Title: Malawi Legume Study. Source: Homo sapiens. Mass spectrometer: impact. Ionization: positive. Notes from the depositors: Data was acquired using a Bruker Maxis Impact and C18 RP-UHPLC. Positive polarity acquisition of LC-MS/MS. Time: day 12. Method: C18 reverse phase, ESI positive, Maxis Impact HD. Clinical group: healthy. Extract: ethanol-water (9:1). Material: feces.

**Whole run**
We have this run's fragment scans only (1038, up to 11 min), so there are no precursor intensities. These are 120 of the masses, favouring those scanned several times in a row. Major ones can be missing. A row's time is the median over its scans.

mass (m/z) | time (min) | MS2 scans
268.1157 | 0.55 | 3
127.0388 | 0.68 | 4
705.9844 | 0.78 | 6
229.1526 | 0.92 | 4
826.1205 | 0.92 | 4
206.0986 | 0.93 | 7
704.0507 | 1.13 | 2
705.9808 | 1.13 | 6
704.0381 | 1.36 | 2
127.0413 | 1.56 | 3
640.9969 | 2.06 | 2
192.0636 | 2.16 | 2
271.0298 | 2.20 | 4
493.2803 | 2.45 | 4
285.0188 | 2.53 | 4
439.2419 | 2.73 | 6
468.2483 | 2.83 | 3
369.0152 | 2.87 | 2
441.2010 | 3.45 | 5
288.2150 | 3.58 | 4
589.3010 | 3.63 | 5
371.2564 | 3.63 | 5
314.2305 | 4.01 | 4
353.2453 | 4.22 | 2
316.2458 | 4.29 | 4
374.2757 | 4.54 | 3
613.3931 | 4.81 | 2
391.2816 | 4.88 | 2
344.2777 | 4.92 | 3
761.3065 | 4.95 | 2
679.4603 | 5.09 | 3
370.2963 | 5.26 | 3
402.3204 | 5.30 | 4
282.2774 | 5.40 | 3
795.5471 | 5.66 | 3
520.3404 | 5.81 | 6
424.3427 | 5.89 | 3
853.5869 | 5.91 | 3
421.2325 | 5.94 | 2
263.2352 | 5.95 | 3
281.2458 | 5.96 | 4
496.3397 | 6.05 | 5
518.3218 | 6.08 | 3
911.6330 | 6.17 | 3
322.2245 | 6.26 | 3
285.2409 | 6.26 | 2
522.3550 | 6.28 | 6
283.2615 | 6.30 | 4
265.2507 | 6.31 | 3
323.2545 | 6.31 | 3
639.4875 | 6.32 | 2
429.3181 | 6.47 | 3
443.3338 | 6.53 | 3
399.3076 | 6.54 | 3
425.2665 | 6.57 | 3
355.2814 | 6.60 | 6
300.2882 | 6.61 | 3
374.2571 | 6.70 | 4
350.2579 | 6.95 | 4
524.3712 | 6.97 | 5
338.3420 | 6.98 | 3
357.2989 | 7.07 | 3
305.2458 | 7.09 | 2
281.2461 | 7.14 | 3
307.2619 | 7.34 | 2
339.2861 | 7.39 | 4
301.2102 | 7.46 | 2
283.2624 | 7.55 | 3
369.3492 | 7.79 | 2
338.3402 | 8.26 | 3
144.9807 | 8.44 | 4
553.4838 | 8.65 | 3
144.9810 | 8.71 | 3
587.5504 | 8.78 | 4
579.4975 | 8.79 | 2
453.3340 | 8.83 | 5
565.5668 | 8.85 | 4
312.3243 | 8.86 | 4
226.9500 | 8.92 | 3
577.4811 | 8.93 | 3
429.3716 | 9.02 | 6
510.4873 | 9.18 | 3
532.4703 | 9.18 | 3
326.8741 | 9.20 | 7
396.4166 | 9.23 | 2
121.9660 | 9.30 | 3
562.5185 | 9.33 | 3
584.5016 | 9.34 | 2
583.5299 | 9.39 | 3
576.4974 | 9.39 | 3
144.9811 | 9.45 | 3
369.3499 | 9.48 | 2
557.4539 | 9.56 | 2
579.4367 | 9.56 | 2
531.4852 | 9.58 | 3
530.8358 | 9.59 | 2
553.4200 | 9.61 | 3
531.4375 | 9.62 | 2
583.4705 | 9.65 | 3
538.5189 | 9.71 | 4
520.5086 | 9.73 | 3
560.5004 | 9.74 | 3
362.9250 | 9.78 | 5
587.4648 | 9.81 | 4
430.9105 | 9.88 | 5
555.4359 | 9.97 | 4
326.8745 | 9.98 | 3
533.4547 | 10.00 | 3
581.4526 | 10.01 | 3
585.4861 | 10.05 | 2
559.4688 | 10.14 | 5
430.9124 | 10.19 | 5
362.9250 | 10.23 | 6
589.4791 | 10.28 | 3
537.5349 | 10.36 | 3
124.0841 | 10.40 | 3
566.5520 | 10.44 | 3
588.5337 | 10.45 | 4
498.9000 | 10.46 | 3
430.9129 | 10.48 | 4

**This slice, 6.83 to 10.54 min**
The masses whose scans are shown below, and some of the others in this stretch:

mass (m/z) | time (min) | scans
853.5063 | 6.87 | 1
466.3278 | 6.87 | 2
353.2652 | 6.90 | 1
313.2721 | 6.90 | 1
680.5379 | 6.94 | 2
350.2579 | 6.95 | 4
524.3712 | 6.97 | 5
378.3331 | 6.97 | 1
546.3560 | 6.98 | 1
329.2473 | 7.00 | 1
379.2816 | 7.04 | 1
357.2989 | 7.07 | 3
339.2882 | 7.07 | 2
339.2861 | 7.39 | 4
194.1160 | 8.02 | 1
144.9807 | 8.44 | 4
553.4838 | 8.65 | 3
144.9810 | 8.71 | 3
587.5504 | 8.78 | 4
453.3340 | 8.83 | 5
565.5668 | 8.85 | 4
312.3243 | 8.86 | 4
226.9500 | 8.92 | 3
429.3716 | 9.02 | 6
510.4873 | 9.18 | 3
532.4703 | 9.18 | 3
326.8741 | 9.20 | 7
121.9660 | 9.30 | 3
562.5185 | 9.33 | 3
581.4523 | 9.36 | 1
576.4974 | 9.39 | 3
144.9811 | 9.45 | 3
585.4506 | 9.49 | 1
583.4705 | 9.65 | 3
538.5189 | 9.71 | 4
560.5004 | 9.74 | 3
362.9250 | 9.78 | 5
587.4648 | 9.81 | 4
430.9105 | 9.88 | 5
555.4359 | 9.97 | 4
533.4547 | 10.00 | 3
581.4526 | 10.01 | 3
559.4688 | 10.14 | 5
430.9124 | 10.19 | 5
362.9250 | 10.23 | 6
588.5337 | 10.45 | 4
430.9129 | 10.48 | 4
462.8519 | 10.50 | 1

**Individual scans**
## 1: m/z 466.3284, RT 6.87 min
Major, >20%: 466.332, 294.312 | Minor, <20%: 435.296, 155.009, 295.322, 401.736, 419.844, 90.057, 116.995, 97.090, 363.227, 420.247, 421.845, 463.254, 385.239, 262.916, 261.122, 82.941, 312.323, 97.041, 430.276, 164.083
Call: The ion is C23H49NO6P+. This scan alone may not settle the call.

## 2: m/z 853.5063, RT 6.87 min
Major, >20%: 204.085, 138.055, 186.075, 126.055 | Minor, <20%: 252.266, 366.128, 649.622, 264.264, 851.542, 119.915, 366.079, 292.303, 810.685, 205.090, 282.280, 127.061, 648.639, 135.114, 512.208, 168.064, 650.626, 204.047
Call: Best ion formula, uncertain: C45H74NO14+. The selected precursor is its M+1 isotope peak. Estimated probability 0.68.

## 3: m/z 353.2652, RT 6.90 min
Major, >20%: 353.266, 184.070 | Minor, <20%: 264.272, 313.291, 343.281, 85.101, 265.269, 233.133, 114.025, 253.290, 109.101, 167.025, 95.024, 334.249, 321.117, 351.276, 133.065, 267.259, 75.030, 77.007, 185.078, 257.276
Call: By mass alone: 85.101 C6H13+.

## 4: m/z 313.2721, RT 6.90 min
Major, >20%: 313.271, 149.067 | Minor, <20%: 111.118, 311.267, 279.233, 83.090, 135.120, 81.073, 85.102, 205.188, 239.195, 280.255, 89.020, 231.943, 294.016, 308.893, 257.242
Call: The ion is C19H37O3+. This scan alone may not settle the call.

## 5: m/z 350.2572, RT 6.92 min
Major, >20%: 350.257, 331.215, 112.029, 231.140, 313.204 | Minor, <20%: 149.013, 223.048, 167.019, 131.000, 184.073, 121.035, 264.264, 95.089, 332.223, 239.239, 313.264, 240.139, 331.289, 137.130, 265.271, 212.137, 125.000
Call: Unknown.

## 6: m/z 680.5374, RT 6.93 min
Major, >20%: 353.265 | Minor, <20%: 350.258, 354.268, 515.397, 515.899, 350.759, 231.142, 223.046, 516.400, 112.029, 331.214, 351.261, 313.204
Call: Best ion formula, uncertain: C36H76N2O7P+. The selected precursor is its M+1 isotope peak.

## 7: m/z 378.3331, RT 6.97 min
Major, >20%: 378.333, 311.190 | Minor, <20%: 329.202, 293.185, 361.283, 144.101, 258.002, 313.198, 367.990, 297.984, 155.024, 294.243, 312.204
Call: The ion is C22H45NNaO2+. Another ion of the same compound would help confirm this.

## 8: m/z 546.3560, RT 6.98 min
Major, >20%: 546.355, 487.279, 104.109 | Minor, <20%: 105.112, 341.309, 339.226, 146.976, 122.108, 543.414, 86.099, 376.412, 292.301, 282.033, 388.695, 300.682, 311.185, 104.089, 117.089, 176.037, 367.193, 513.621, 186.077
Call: A weak lead: LPC 18:0, C26H54NO7P, [M+Na]+. This scan alone may not settle the call. Estimated probability 0.68.
Peak assignments: m/z 292.301 C20H38N+; m/z 339.226 C16H36O5P+; m/z 487.279 C23H45NaO7P+; m/z 546.355 C26H54NNaO7P+ (precursor)

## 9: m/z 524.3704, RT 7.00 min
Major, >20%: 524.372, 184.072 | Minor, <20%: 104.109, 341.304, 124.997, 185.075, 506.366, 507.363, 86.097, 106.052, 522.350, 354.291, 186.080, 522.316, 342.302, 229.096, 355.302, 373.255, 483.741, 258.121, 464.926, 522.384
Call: Elutes with scan 8, and together they fit one molecule, C26H54NO7P, as [M+Na]+ there and [M+H]+ here. LPC 18:0, C26H54NO7P, [M+H]+ (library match). The spectrum gives chain length, not branching or attachment site. Class: lysophosphatidylcholine.
Peak assignments: m/z 86.097 C5H12N+; m/z 184.072 C5H15NO4P+; m/z 341.304 C21H41O3+; m/z 524.372 C26H55NO7P+ (precursor)

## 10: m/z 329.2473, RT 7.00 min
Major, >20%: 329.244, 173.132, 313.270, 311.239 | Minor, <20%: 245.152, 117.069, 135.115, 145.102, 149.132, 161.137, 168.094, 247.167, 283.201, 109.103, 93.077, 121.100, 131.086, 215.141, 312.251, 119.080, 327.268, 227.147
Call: Best ion formula, uncertain: C22H33O2+.

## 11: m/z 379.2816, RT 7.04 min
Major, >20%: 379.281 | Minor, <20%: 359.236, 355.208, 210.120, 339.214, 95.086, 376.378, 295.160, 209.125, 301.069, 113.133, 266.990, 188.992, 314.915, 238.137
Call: Best ion formula, uncertain: C23H39O4+. This scan alone may not settle the call.

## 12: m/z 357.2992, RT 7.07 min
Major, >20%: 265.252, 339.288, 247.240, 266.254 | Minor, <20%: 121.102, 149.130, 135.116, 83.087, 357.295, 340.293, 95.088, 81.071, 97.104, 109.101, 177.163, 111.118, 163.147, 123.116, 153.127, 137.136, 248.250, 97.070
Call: [M+H]+ of MG 18:1, C21H40O4; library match, given at the level the spectrum supports. The chain is known only by its carbons and double bonds. Compound class: monoacylglycerol.
Peak assignments: m/z 83.087 C6H11+; m/z 109.101 C8H13+; m/z 111.118 C8H15+; m/z 121.102 C9H13+; m/z 123.116 C9H15+; m/z 135.116 C10H15+; m/z 153.127 C10H17O+; m/z 163.147 C12H19+; m/z 177.163 C13H21+; m/z 247.240 C18H31+; m/z 265.252 C18H33O+; m/z 339.288 C21H39O3+; m/z 357.295 C21H41O4+ (precursor)

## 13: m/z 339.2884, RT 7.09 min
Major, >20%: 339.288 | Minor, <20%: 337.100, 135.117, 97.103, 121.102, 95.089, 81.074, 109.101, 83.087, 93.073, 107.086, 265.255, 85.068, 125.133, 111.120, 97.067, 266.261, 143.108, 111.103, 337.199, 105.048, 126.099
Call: Elutes with scan 12, and the two masses fit one molecule, C21H40O4, as [M+H]+ there and [M+H-H2O]+ here. The ion is then C21H39O3+.

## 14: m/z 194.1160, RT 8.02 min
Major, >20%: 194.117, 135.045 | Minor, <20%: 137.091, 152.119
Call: Best ion formula, uncertain: C11H16NO2+. Estimated probability 0.86.
Peak assignments: m/z 135.045 C8H7O2+; m/z 194.117 C11H16NO2+ (precursor)

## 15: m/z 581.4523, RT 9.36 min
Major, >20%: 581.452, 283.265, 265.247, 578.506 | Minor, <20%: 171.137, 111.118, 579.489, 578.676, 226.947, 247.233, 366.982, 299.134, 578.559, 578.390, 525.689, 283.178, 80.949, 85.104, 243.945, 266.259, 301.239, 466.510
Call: Best ion formula, uncertain: C38H61O4+. This scan alone may not settle the call.

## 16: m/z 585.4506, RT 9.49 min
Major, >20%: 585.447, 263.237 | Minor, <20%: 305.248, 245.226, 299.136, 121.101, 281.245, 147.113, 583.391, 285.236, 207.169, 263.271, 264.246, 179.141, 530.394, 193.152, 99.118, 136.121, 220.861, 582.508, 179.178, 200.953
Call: Best ion formula, uncertain: C37H61O5+. Estimated probability 0.54.
Peak assignments: m/z 99.118 C7H15+; m/z 121.101 C9H13+; m/z 179.141 C12H19O+; m/z 179.178 C13H23+; m/z 245.226 C18H29+; m/z 263.237 C18H31O+; m/z 263.271 C19H35+; m/z 281.245 C18H33O2+; m/z 305.248 C20H33O2+; m/z 585.447 C37H61O5+ (precursor)

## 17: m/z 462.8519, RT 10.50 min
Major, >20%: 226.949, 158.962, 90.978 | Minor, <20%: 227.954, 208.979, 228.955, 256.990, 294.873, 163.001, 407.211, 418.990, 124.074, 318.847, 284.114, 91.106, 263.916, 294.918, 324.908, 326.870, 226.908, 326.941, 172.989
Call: Reads as inorganic or metal-containing ion. Estimated probability 0.80.

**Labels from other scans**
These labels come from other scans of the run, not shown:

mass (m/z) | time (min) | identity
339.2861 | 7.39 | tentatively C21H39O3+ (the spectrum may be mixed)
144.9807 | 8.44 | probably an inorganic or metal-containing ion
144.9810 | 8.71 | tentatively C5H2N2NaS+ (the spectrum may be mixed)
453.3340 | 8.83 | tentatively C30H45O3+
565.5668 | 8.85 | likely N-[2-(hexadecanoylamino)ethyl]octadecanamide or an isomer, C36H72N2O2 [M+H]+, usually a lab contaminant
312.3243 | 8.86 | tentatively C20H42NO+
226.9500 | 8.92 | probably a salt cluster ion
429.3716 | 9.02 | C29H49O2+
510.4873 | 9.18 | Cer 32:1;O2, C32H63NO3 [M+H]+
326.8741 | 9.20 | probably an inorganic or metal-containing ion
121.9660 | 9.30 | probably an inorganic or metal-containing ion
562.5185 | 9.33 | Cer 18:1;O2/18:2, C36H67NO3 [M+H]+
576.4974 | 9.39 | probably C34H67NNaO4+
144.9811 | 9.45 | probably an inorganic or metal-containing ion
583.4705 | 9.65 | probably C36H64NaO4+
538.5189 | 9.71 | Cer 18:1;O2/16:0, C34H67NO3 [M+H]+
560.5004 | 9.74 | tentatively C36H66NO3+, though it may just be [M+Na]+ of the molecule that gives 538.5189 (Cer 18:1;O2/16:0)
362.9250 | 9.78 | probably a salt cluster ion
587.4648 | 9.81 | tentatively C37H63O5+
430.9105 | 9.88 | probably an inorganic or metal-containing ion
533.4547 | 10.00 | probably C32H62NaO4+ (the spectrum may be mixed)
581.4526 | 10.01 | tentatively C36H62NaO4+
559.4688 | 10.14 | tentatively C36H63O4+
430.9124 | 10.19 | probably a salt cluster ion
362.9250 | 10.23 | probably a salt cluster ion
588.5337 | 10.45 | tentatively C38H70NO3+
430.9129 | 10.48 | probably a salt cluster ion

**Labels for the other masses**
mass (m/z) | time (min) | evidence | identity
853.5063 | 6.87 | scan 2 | perhaps an isotope peak of C45H74NO14+
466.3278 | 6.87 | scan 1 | probably C23H49NO6P+
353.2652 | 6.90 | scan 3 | unknown
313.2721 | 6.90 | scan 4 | probably C19H37O3+
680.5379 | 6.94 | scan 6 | perhaps an isotope peak of C36H76N2O7P+
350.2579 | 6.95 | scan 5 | unknown
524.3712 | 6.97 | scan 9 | putatively LPC 18:0, C26H54NO7P [M+H]+
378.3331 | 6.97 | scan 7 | probably C22H45NNaO2+
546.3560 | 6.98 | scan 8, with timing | probably [M+Na]+ of the molecule that gives 524.3712 (putatively LPC 18:0)
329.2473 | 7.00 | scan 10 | tentatively C22H33O2+
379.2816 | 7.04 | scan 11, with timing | tentatively C23H39O4+, though it may just be [M+Na]+ of the molecule that gives 357.2989 (putatively MG 18:1)
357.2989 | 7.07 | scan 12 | putatively MG 18:1, C21H40O4 [M+H]+
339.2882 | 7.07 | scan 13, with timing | probably [M+H-H2O]+ of the molecule that gives 357.2989 (putatively MG 18:1)
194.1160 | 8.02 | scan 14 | tentatively C11H16NO2+
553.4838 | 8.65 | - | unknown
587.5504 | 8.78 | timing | probably [M+Na]+ of the molecule that gives 565.5668 (likely N-[2-(hexadecanoylamino)ethyl]octadecanamide or an isomer), usually a lab contaminant
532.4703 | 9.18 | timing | probably [M+Na]+ of the molecule that gives 510.4873 (Cer 32:1;O2)
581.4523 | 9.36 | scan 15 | tentatively C38H61O4+
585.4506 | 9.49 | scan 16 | tentatively C37H61O5+
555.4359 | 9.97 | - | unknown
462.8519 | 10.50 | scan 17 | probably an inorganic or metal-containing ion

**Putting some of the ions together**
- At 6.97 min, 2 masses probably come from one molecule, putatively LPC 18:0 (C26H54NO7P): 524.3712 [M+H]+ and 546.3560 [M+Na]+.
- At 7.07 min, 2 masses probably come from one molecule, putatively MG 18:1 (C21H40O4): 357.2989 [M+H]+ and 339.2882 [M+H-H2O]+.
- At 8.85 min, 2 masses probably come from one molecule, likely N-[2-(hexadecanoylamino)ethyl]octadecanamide or an isomer (C36H72N2O2), usually a lab contaminant: 565.5668 [M+H]+ and 587.5504 [M+Na]+.
- At 9.18 min, 2 masses probably come from one molecule, Cer 32:1;O2 (C32H63NO3): 510.4873 [M+H]+ and 532.4703 [M+Na]+.